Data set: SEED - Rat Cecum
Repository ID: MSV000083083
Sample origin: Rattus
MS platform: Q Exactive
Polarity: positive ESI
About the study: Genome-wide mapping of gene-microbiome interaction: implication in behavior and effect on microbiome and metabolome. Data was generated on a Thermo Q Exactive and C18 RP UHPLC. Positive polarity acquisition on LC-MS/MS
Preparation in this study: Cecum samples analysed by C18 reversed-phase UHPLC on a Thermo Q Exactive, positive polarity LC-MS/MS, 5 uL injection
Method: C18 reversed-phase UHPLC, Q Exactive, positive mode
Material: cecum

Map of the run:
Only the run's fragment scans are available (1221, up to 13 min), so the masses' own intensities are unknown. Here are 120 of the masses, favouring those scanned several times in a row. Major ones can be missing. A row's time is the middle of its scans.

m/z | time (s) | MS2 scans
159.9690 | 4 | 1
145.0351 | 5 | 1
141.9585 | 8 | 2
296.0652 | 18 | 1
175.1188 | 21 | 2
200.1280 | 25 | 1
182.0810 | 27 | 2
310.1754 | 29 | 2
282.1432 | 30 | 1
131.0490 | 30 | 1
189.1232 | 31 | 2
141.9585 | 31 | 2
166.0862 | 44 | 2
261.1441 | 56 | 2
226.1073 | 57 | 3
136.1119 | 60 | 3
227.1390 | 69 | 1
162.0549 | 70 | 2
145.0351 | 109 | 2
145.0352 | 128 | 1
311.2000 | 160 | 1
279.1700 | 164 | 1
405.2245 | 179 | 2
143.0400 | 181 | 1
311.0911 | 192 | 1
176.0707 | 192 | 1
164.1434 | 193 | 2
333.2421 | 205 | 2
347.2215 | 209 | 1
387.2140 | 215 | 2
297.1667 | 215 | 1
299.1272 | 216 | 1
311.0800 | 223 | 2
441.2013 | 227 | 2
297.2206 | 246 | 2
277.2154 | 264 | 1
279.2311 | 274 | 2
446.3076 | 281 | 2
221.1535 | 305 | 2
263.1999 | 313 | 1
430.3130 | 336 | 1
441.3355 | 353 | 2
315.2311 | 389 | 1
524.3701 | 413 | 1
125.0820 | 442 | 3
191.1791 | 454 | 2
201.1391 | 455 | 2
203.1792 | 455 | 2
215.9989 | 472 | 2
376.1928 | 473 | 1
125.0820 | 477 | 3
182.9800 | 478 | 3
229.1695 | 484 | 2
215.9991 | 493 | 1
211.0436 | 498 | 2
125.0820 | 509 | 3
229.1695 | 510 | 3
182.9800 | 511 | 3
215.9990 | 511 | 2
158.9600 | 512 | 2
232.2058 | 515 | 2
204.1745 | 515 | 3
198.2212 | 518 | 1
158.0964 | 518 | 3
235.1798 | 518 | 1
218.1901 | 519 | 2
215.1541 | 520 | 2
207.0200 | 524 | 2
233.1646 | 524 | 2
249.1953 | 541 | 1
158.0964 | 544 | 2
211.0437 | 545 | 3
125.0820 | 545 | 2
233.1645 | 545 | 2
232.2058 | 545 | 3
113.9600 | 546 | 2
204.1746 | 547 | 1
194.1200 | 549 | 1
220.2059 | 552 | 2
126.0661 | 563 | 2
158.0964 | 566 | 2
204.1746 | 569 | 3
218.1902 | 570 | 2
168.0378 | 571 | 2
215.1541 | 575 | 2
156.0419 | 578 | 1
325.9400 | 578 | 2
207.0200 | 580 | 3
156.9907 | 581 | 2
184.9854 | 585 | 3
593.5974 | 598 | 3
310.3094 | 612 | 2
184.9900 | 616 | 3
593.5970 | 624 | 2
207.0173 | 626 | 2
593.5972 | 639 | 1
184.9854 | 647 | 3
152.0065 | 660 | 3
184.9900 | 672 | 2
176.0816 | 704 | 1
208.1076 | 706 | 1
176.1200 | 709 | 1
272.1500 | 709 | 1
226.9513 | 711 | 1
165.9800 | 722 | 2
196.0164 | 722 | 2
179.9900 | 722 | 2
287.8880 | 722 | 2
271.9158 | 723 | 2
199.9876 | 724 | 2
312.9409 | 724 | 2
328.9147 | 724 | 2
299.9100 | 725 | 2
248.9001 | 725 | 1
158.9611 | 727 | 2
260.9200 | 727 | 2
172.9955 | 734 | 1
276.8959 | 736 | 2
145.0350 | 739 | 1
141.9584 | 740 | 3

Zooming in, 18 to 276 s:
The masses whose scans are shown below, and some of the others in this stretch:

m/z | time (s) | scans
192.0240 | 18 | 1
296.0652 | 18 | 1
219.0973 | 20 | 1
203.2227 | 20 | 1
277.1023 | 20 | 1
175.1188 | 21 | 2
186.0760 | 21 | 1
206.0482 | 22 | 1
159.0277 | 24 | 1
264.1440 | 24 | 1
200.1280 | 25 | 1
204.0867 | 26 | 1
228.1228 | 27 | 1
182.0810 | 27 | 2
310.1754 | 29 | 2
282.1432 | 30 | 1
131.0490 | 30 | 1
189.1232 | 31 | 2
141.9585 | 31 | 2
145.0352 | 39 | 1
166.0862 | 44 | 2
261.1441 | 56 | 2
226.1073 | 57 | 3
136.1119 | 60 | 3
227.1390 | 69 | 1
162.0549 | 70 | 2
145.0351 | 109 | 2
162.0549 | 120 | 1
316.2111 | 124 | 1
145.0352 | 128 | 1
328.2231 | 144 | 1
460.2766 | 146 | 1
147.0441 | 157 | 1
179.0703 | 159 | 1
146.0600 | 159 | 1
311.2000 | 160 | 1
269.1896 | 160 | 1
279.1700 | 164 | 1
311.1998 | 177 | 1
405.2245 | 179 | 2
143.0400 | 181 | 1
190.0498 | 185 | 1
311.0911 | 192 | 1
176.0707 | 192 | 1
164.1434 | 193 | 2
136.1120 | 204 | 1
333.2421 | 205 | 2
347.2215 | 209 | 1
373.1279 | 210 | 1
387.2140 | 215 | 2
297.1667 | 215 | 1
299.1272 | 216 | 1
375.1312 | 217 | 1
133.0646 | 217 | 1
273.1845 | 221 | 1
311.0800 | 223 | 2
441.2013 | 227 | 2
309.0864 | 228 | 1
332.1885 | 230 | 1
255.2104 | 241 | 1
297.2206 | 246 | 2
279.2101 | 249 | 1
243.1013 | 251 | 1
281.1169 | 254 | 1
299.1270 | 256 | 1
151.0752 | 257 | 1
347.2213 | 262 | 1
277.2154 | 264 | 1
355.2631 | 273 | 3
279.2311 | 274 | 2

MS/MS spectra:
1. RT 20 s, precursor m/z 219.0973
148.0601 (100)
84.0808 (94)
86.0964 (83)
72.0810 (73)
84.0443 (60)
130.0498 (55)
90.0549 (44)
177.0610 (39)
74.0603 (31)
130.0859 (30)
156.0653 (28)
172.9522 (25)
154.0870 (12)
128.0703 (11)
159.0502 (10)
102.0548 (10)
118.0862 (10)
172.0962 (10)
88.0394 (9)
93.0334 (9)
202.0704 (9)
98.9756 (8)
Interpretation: Likely formula C8H14N2O5 ([M+H]+, ion C8H15N2O5+). (p = 0.97). Likely class: Carboxylic acids and derivatives.
Candidates for C8H14N2O5 [M+H]+, with the chance of each: Alanine glutamate, CC(N)C(=O)NC(CCC(=O)O)C(=O)O: 0.14; something else: 0.86
Peak formulas, by exact mass: m/z 72.0810 C4H10N+; m/z 74.0603 C3H8NO+; m/z 84.0443 C4H6NO+; m/z 84.0808 C5H10N+; m/z 86.0964 C5H12N+; m/z 88.0394 C3H6NO2+; m/z 90.0549 C3H8NO2+; m/z 93.0334 C6H5O+; m/z 102.0548 C4H8NO2+; m/z 118.0862 C5H12NO2+; m/z 128.0703 C6H10NO2+ (C2H5NO3 lost); m/z 130.0498 C5H8NO3+ (C3H7NO2 lost); m/z 130.0859 C6H12NO2+ (C2H3NO3 lost); m/z 148.0601 C5H10NO4+ (C3H5NO lost); m/z 156.0653 C7H10NO3+ (CH5NO2 lost); m/z 202.0704 C8H12NO5+ (NH3 lost)

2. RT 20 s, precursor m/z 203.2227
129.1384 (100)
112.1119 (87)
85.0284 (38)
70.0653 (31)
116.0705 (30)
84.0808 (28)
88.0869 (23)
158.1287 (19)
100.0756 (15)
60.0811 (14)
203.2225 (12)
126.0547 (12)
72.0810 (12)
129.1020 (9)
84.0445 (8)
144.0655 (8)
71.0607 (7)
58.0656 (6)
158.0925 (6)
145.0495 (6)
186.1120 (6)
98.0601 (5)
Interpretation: Spermine, NCCCNCCCCNCCCN; C10H26N4, [M+H]+. No standard was run. (p = 0.94). Likely class: Organonitrogen compounds.
Candidates for C10H26N4 [M+H]+, with the chance of each: Spermine, NCCCNCCCCNCCCN: 0.94; something else: 0.06
Peak formulas, by exact mass: m/z 58.0656 C3H8N+; m/z 60.0811 C3H10N+; m/z 70.0653 C4H8N+; m/z 71.0607 C3H7N2+; m/z 72.0810 C4H10N+; m/z 84.0808 C5H10N+; m/z 88.0869 C3H10N3+; m/z 129.1384 C7H17N2+ (C3H10N2 lost); m/z 203.2225 C10H27N4+ (precursor)

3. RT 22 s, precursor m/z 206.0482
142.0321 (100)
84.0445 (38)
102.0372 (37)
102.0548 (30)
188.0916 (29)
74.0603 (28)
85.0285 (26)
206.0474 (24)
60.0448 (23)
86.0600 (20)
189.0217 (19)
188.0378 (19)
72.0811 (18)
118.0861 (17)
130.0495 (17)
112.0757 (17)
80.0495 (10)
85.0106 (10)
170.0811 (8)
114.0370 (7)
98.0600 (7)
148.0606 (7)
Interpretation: Likely formula C7H11NO4S ([M+H]+, ion C7H12NO4S+). (p = 0.83). Likely class: Carboxylic acids and derivatives.
Candidates for C7H11NO4S [M+H]+, with the chance of each: 4-[[(1R)-1-carboxy-2-sulfanylethyl]amino]but-2-enoic acid, O=C(O)C=CCNC(CS)C(=O)O: 0.45; Dacisteine, CC(=O)NC(CSC(C)=O)C(=O)O: 0.06; 4-[(2R)-2-amino-2-carboxyethyl]sulfanylbut-2-enoic acid, NC(CSCC=CC(=O)O)C(=O)O: 0.04; 2-(3-oxobutanoylamino)-3-sulfanylpropanoic acid, CC(=O)CC(=O)NC(CS)C(=O)O: 0.03; O=C(O)CCC1NC(C(=O)O)CS1 (in silico): 0.03; something else: 0.39
Peak formulas, by exact mass: m/z 60.0448 C2H6NO+; m/z 72.0811 C4H10N+; m/z 74.0603 C3H8NO+; m/z 80.0495 C5H6N+; m/z 84.0445 C4H6NO+; m/z 85.0106 C4H5S+; m/z 85.0285 C4H5O2+; m/z 86.0600 C4H8NO+; m/z 98.0600 C5H8NO+; m/z 102.0372 C4H8NS+; m/z 102.0548 C4H8NO2+; m/z 112.0757 C6H10NO+ (CH2O3S lost); m/z 114.0370 C5H8NS+ (C2H4O4 lost); m/z 118.0861 C5H12NO2+ (C2O2S lost); m/z 130.0495 C5H8NO3+ (C2H4OS lost); m/z 142.0321 C6H8NOS+ (CH2O2 + H2O lost); m/z 148.0606 C5H10NO4+ (C2H2S lost); m/z 188.0378 C7H10NO3S+ (H2O lost); m/z 189.0217 C7H9O4S+ (NH3 lost); m/z 206.0474 C7H12NO4S+ (precursor)

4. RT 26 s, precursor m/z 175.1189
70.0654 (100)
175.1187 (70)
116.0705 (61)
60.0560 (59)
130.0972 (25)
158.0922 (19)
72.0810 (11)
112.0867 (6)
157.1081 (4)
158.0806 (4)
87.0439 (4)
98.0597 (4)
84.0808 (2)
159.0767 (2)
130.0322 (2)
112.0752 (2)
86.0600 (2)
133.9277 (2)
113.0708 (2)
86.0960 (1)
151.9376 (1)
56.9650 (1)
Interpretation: Arginine, C6H14N4O2, [M+H]+, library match (level 2). SMILES N=C(N)NCCCC(N)C(=O)O. Belongs to Organic acids and derivatives / Carboxylic acids and derivatives.
Peak formulas, by exact mass: m/z 70.0654 C4H8N+; m/z 72.0810 C4H10N+; m/z 98.0597 C5H8NO+ (CH7N3O lost); m/z 112.0867 C5H10N3+ (CH5NO2 lost); m/z 113.0708 C5H9N2O+ (CH6N2O lost); m/z 116.0705 C5H10NO2+ (CH5N3 lost); m/z 130.0972 C5H12N3O+ (CH3NO lost); m/z 157.1081 C6H13N4O+ (H2O lost); m/z 158.0922 C6H12N3O2+ (NH3 lost); m/z 175.1187 C6H15N4O2+ (precursor)

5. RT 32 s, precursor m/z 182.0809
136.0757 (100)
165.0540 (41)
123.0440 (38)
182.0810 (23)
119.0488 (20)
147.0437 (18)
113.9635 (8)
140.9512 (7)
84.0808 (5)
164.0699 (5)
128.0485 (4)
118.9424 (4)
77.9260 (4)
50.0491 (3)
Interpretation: [M+H]+, C9H11NO3, NC(Cc1ccc(O)cc1)C(=O)O, Tyrosine [level 2] Isomers are not excluded. Class: Carboxylic acids and derivatives.
Peak formulas, by exact mass: m/z 119.0488 C8H7O+ (CH5NO2 lost); m/z 123.0440 C7H7O2+ (C2H5NO lost); m/z 136.0757 C8H10NO+ (CH2O2 lost); m/z 147.0437 C9H7O2+ (H2O + NH3 lost); m/z 165.0540 C9H9O3+ (NH3 lost); m/z 182.0810 C9H12NO3+ (precursor)

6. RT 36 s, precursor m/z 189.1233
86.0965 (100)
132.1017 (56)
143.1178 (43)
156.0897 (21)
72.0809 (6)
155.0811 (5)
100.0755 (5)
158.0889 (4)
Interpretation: Likely formula C8H16N2O3 ([M+H]+, ion C8H17N2O3+). (p = 0.97). Likely class: Carboxylic acids and derivatives.
Candidates for C8H16N2O3 [M+H]+, with the chance of each: Gly-Ile, CCC(C)C(NC(=O)CN)C(=O)O: 0.16; Gly-Leu, CC(C)CC(NC(=O)CN)C(=O)O: 0.12; something else: 0.72
Peak formulas, by exact mass: m/z 72.0809 C4H10N+; m/z 86.0965 C5H12N+; m/z 100.0755 C5H10NO+ (C3H7NO2 lost); m/z 132.1017 C6H14NO2+ (C2H3NO lost); m/z 143.1178 C7H15N2O+ (CH2O2 lost); m/z 155.0811 C7H11N2O2+

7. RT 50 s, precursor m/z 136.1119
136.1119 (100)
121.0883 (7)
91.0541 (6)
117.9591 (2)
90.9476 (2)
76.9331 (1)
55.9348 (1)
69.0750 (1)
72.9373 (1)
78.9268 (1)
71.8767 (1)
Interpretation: Ion formula C9H14N+; adduct and structure open. (p = 1.00).
Peak formulas, by exact mass: m/z 91.0541 C7H7+ (C2H7N lost); m/z 121.0883 C8H11N+•; m/z 136.1119 C9H14N+ (precursor)

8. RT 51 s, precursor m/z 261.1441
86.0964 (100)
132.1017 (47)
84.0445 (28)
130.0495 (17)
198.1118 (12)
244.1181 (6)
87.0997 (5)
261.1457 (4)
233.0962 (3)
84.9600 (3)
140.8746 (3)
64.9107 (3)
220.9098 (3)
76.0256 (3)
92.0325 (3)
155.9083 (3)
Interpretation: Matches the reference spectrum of gamma-Glutamylleucine. Formula C11H20N2O5, ion [M+H]+, structure CC(C)CC(N=C(O)CCC(N)C(=O)O)C(=O)O. Isomers are not excluded. (Organic acids and derivatives / Carboxylic acids and derivatives).
Peak formulas, by exact mass: m/z 84.0445 C4H6NO+; m/z 86.0964 C5H12N+; m/z 130.0495 C5H8NO3+; m/z 132.1017 C6H14NO2+; m/z 198.1118 C10H16NO3+ (CH5NO2 lost); m/z 244.1181 C11H18NO5+ (NH3 lost); m/z 261.1457 C11H21N2O5+ (precursor)

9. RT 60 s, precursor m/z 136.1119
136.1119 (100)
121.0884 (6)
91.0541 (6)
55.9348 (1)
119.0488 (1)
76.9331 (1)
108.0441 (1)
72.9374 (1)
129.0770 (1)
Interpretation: Ion formula C9H14N+; adduct and structure open. (p = 1.00).
Peak formulas, by exact mass: m/z 91.0541 C7H7+ (C2H7N lost); m/z 121.0884 C8H11N+•; m/z 136.1119 C9H14N+ (precursor)

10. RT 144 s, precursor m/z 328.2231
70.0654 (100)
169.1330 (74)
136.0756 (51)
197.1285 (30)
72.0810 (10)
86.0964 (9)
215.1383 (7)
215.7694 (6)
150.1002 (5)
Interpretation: Likely formula C16H29N3O4 ([M+H]+, ion C16H30N3O4+). (p = 0.99).
Candidates for C16H29N3O4 [M+H]+, with the chance of each: Pro-Val-Ile, CCC(C)C(NC(=O)C(NC(=O)C1CCCN1)C(C)C)C(=O)O: 0.08; Diprotin B, CC(C)CC(NC(=O)C1CCCN1C(=O)C(N)C(C)C)C(=O)O: 0.05; something else: 0.87
Peak formulas, by exact mass: m/z 70.0654 C4H8N+; m/z 72.0810 C4H10N+; m/z 86.0964 C5H12N+; m/z 136.0756 C8H10NO+; m/z 169.1330 C9H17N2O+; m/z 197.1285 C10H17N2O2+; m/z 215.1383 C10H19N2O3+

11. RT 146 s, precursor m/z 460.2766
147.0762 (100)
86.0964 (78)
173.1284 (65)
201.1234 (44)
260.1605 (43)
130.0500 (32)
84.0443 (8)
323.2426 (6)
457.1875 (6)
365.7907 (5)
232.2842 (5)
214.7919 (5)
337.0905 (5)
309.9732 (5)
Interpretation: Likely formula C20H37N5O7 ([M+H]+, ion C20H38N5O7+). (p = 0.99).
Peak formulas, by exact mass: m/z 84.0443 C4H6NO+; m/z 86.0964 C5H12N+; m/z 130.0500 C5H8NO3+; m/z 147.0762 C5H11N2O3+; m/z 173.1284 C8H17N2O2+; m/z 201.1234 C9H17N2O3+; m/z 260.1605 C11H22N3O4+

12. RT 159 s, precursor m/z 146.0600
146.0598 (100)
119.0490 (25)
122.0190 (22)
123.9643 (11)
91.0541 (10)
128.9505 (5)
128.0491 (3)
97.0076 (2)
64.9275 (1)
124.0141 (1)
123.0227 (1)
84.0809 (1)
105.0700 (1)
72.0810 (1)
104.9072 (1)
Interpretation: Ion formula C9H8NO+; adduct and structure open. (p = 1.00).
Peak formulas, by exact mass: m/z 91.0541 C7H7+ (C2HNO lost); m/z 119.0490 C8H7O+ (HCN lost); m/z 128.0491 C9H6N+ (H2O lost); m/z 146.0598 C9H8NO+ (precursor)

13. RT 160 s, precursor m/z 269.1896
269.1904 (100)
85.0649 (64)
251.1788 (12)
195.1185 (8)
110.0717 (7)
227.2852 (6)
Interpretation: Ion formula C19H25O+; adduct and structure open. (p = 1.00).
Candidates for C19H26O2 [M+H-H2O]+, with the chance of each: CC12CCC(O)CC1=CCC1=C2CCC2(C)C(=O)CCC12: 0.21; something else: 0.79
Peak formulas, by exact mass: m/z 85.0649 C5H9O+; m/z 251.1788 C19H23+ (H2O lost); m/z 269.1904 C19H25O+ (precursor)

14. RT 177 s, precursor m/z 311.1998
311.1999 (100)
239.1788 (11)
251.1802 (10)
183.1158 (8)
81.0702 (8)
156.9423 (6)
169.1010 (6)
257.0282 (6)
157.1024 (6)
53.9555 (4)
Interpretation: Ion formula C21H27O2+; adduct and structure open. (p = 0.96).
Candidates for C21H26O2 [M+H]+, with the chance of each: C=C1C=C2CCC3C(=C2CC1)C=CC1(C)C(OC(C)=O)CCC31: 0.16; CC(=O)OC1CCC2C3=C(CCC12C)c1ccc(C)cc1CC3: 0.07; CC12C=CC=CC1=CC=C1C2CCC2(C)C(CC(=O)O)CCC12: 0.05; something else: 0.72
Peak formulas, by exact mass: m/z 81.0702 C6H9+; m/z 169.1010 C13H13+; m/z 183.1158 C14H15+; m/z 239.1788 C18H23+ (C3H4O2 lost); m/z 311.1999 C21H27O2+ (precursor)

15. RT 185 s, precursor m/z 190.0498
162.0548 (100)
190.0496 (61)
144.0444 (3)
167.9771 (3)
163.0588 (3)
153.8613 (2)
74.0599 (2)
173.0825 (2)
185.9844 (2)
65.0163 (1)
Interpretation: Likely formula C10H7NO3 ([M+H]+, ion C10H8NO3+). (p = 0.99).
Candidates for C10H7NO3 [M+H]+, with the chance of each: Kynurenic acid, O=C(O)c1cc(=O)c2ccccc2[nH]1: 0.25; 8-hydroxy-2-quinolinecarboxylic acid, O=C(O)c1ccc2cccc(O)c2n1: 0.07; something else: 0.68
Peak formulas, by exact mass: m/z 162.0548 C9H8NO2+ (CO lost); m/z 190.0496 C10H8NO3+ (precursor)

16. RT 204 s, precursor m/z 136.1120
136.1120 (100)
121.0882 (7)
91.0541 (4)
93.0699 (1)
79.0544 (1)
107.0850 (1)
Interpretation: Ion formula C9H14N+; adduct and structure open. (p = 1.00).
Peak formulas, by exact mass: m/z 79.0544 C6H7+ (C3H7N lost); m/z 91.0541 C7H7+ (C2H7N lost); m/z 93.0699 C7H9+ (C2H5N lost); m/z 107.0850 C8H11+ (CH3N lost); m/z 121.0882 C8H11N+•; m/z 136.1120 C9H14N+ (precursor)

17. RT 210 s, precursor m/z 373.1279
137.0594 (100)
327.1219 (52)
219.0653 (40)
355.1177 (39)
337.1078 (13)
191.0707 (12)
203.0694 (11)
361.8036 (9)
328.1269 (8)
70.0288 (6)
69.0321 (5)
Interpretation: Ion formula C20H21O7+; adduct and structure open. (p = 1.00).
Peak formulas, by exact mass: m/z 137.0594 C8H9O2+; m/z 191.0707 C11H11O3+; m/z 203.0694 C12H11O3+; m/z 219.0653 C12H11O4+; m/z 327.1219 C19H19O5+ (CH2O2 lost); m/z 337.1078 C20H17O5+ (2 H2O lost); m/z 355.1177 C20H19O6+ (H2O lost)

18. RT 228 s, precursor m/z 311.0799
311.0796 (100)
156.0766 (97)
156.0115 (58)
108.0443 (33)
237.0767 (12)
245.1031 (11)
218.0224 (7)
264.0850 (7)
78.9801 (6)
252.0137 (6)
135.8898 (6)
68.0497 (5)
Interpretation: Sulfadimethoxine, C12H14N4O4S, [M+H]+, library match (level 2). SMILES c1cc(N)ccc1S(=O)(=O)Nc1cc(OC)nc(OC)n1. Belongs to Benzene and substituted derivatives.
Peak formulas, by exact mass: m/z 108.0443 C6H6NO+; m/z 156.0115 C6H6NO2S+; m/z 156.0766 C6H10N3O2+; m/z 218.0224 C6H8N3O4S+ (C6H7N lost); m/z 245.1031 C12H13N4O2+ (H2O2S lost); m/z 311.0796 C12H15N4O4S+ (precursor)

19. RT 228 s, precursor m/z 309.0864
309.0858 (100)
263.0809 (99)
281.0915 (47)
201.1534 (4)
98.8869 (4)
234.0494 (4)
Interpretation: Likely formula C17H12N2O4 ([M+H]+, ion C17H13N2O4+). (p = 0.88).
Candidates for C17H12N2O4 [M+H]+, with the chance of each: Flazin, O=C(O)c1cc2c([nH]c3ccccc32)c(-c2ccc(CO)o2)n1: 0.39; C=C(C)C(=O)Oc1ccc2ccc3ccc(C(=O)O)nc3c2n1: 0.04; something else: 0.57
Peak formulas, by exact mass: m/z 263.0809 C16H11N2O2+ (CH2O2 lost); m/z 281.0915 C16H13N2O3+ (CO lost); m/z 309.0858 C17H13N2O4+ (precursor)

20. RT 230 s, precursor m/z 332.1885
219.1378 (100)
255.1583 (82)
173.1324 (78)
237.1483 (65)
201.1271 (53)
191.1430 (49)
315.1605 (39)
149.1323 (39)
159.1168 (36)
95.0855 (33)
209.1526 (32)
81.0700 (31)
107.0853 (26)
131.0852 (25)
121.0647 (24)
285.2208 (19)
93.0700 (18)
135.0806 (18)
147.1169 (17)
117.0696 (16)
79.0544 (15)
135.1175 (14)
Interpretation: Ion formula C16H30NO4S+; adduct and structure open. (p = 0.90).
Peak formulas, by exact mass: m/z 79.0544 C6H7+; m/z 81.0700 C6H9+; m/z 93.0700 C7H9+; m/z 95.0855 C7H11+; m/z 107.0853 C8H11+; m/z 117.0696 C9H9+; m/z 121.0647 C8H9O+; m/z 131.0852 C10H11+; m/z 135.0806 C9H11O+; m/z 135.1175 C10H15+; m/z 147.1169 C11H15+; m/z 149.1323 C11H17+; m/z 159.1168 C12H15+; m/z 173.1324 C13H17+; m/z 191.1430 C13H19O+; m/z 201.1271 C14H17O+; m/z 209.1526 C13H21O2+; m/z 219.1378 C14H19O2+; m/z 237.1483 C14H21O3+; m/z 255.1583 C14H23O4+ (C2H7NS lost)

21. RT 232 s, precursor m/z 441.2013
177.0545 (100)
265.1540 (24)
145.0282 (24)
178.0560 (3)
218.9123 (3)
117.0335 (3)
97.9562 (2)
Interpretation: C24H28N2O6, [M+H]+: Diferuloyl putrescine or an isomer (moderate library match). COc1cc(C=CC(=O)NCCCCNC(=O)C=Cc2ccc(O)c(OC)c2)ccc1O. Belongs to Benzenoids > Phenols.
Peak formulas, by exact mass: m/z 117.0335 C8H5O+; m/z 145.0282 C9H5O2+; m/z 177.0545 C10H9O3+; m/z 265.1540 C14H21N2O3+

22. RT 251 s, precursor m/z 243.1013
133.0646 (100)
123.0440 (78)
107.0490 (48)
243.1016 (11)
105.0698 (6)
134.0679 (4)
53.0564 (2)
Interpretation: Ion formula C15H15O3+; adduct and structure open. (p = 1.00). Likely class: Isoflavonoids.
Peak formulas, by exact mass: m/z 105.0698 C8H9+; m/z 107.0490 C7H7O+; m/z 123.0440 C7H7O2+; m/z 133.0646 C9H9O+; m/z 243.1016 C15H15O3+ (precursor)

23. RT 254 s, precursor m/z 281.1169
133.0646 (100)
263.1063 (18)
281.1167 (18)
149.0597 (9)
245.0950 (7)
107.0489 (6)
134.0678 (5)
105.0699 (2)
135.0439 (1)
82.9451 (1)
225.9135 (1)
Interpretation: Ion formula C18H17O3+; adduct and structure open. (p = 0.98). Likely class: Furanoid lignans.
Peak formulas, by exact mass: m/z 107.0489 C7H7O+; m/z 133.0646 C9H9O+; m/z 149.0597 C9H9O2+; m/z 245.0950 C18H13O+ (2 H2O lost); m/z 263.1063 C18H15O2+ (H2O lost); m/z 281.1167 C18H17O3+ (precursor)

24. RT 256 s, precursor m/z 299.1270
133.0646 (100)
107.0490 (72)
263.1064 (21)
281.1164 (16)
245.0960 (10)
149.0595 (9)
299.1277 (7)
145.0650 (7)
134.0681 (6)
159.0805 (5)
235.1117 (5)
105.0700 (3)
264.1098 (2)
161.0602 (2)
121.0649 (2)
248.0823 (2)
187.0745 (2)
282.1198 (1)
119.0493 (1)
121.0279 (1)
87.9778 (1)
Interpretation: Enterolactone, C18H18O4, [M+H]+, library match (level 2). SMILES O=C1OCC(Cc2cccc(O)c2)C1Cc1cccc(O)c1. Class: Lignans, neolignans and related compounds > Furanoid lignans.
Peak formulas, by exact mass: m/z 105.0700 C8H9+; m/z 107.0490 C7H7O+; m/z 119.0493 C8H7O+; m/z 121.0279 C7H5O2+; m/z 121.0649 C8H9O+; m/z 133.0646 C9H9O+; m/z 145.0650 C10H9O+; m/z 149.0595 C9H9O2+; m/z 159.0805 C11H11O+; m/z 161.0602 C10H9O2+; m/z 187.0745 C12H11O2+; m/z 235.1117 C17H15O+ (CH2O2 + H2O lost); m/z 245.0960 C18H13O+ (3 H2O lost); m/z 263.1064 C18H15O2+ (2 H2O lost); m/z 281.1164 C18H17O3+ (H2O lost); m/z 299.1277 C18H19O4+ (precursor)

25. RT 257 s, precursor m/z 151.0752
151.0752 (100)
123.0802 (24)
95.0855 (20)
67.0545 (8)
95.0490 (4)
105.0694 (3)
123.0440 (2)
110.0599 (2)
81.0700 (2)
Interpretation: Ion formula C9H11O2+; adduct and structure open. (p = 1.00).
Peak formulas, by exact mass: m/z 67.0545 C5H7+ (C4H4O2 lost); m/z 81.0700 C6H9+ (C3H2O2 lost); m/z 95.0490 C6H7O+ (C3H4O lost); m/z 95.0855 C7H11+ (C2O2 lost); m/z 105.0694 C8H9+ (CH2O2 lost); m/z 123.0440 C7H7O2+ (C2H4 lost); m/z 123.0802 C8H11O+ (CO lost); m/z 151.0752 C9H11O2+ (precursor)

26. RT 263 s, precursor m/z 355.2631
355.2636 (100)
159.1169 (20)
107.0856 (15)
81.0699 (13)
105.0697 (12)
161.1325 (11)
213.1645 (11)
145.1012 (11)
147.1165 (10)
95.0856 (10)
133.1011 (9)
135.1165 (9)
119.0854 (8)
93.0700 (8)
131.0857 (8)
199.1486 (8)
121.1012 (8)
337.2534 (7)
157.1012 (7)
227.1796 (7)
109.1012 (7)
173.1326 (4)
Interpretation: Ion formula C24H35O2+; adduct and structure open. (p = 1.00). Likely class: Steroids and steroid derivatives.
Peak formulas, by exact mass: m/z 81.0699 C6H9+; m/z 93.0700 C7H9+; m/z 95.0856 C7H11+; m/z 105.0697 C8H9+; m/z 107.0856 C8H11+; m/z 109.1012 C8H13+; m/z 119.0854 C9H11+; m/z 121.1012 C9H13+; m/z 131.0857 C10H11+; m/z 133.1011 C10H13+; m/z 135.1165 C10H15+; m/z 145.1012 C11H13+; m/z 147.1165 C11H15+; m/z 157.1012 C12H13+; m/z 159.1169 C12H15+; m/z 161.1325 C12H17+; m/z 173.1326 C13H17+; m/z 199.1486 C15H19+; m/z 213.1645 C16H21+; m/z 227.1796 C17H23+; m/z 337.2534 C24H33O+ (H2O lost); m/z 355.2636 C24H35O2+ (precursor)

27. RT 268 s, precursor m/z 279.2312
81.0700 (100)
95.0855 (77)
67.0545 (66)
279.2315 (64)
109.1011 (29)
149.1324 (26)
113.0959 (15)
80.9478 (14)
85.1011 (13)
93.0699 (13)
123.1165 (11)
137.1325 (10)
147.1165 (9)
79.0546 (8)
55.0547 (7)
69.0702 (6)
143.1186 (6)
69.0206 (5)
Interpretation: Ion formula C18H31O2+; adduct and structure open. (p = 1.00). Likely class: Fatty Acyls.
Peak formulas, by exact mass: m/z 55.0547 C4H7+; m/z 67.0545 C5H7+; m/z 69.0702 C5H9+; m/z 79.0546 C6H7+; m/z 81.0700 C6H9+; m/z 85.1011 C6H13+; m/z 93.0699 C7H9+; m/z 95.0855 C7H11+; m/z 109.1011 C8H13+; m/z 113.0959 C7H13O+; m/z 123.1165 C9H15+; m/z 137.1325 C10H17+; m/z 147.1165 C11H15+; m/z 149.1324 C11H17+; m/z 279.2315 C18H31O2+ (precursor)

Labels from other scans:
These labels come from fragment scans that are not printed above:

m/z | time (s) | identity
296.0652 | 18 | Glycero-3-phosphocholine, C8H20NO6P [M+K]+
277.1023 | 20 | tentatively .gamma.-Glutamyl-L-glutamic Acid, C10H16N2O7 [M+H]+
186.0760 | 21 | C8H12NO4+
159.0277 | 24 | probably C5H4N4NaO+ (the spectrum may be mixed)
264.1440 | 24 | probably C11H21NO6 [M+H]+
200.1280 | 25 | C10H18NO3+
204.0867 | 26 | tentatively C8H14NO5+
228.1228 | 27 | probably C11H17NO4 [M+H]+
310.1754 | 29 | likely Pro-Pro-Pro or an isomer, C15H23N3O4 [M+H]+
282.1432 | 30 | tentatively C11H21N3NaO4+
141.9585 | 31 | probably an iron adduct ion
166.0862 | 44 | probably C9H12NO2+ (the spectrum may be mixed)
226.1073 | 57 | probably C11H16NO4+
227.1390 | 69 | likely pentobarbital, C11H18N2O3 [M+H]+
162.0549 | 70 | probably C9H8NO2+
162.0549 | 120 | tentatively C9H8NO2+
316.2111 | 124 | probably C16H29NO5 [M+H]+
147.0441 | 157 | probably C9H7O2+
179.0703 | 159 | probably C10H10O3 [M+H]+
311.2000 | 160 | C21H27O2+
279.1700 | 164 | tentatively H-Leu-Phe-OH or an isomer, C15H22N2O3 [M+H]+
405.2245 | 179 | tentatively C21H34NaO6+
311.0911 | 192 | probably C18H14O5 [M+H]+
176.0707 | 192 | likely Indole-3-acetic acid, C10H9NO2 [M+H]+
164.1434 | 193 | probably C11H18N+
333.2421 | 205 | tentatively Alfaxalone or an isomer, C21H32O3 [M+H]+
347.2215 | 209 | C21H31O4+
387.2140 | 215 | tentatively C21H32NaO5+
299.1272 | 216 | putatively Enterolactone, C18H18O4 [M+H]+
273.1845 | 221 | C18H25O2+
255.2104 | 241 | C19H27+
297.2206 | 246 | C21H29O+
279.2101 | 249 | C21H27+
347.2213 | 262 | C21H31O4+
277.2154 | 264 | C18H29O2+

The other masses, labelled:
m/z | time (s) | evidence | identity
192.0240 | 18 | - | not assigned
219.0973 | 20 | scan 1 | probably C8H14N2O5 [M+H]+
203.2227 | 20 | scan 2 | Spermine, C10H26N4 [M+H]+
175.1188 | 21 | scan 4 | putatively Arginine, C6H14N4O2 [M+H]+
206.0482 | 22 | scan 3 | probably C7H11NO4S [M+H]+
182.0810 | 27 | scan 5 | putatively Tyrosine, C9H11NO3 [M+H]+
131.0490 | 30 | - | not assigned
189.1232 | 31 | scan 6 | probably C8H16N2O3 [M+H]+
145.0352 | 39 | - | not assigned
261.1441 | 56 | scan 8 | putatively gamma-Glutamylleucine or an isomer, C11H20N2O5 [M+H]+
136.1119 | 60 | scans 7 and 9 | C9H14N+
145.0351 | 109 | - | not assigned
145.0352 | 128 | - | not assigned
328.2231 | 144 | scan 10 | probably C16H29N3O4 [M+H]+
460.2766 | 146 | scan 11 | probably C20H37N5O7 [M+H]+
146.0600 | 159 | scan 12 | C9H8NO+
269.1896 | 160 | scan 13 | C19H25O+
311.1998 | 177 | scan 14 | C21H27O2+
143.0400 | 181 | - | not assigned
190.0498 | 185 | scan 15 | probably C10H7NO3 [M+H]+
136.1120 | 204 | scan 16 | C9H14N+
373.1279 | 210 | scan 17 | C20H21O7+
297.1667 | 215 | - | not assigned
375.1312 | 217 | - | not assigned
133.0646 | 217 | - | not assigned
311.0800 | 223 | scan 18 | putatively Sulfadimethoxine, C12H14N4O4S [M+H]+, often an added standard
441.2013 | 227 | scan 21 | tentatively Diferuloyl putrescine or an isomer, C24H28N2O6 [M+H]+
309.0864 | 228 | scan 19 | probably C17H12N2O4 [M+H]+
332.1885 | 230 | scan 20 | C16H30NO4S+
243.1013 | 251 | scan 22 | C15H15O3+
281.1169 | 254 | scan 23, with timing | probably [M+H-H2O]+ of the molecule that gives 299.1270 (putatively Enterolactone)
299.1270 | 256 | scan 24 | putatively Enterolactone, C18H18O4 [M+H]+
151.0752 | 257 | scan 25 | C9H11O2+
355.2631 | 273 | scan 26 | C24H35O2+
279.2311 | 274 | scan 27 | C18H31O2+

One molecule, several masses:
- At 256 s, 2 masses probably come from one molecule, putatively Enterolactone (C18H18O4): 299.1270 [M+H]+ and 281.1169 [M+H-H2O]+.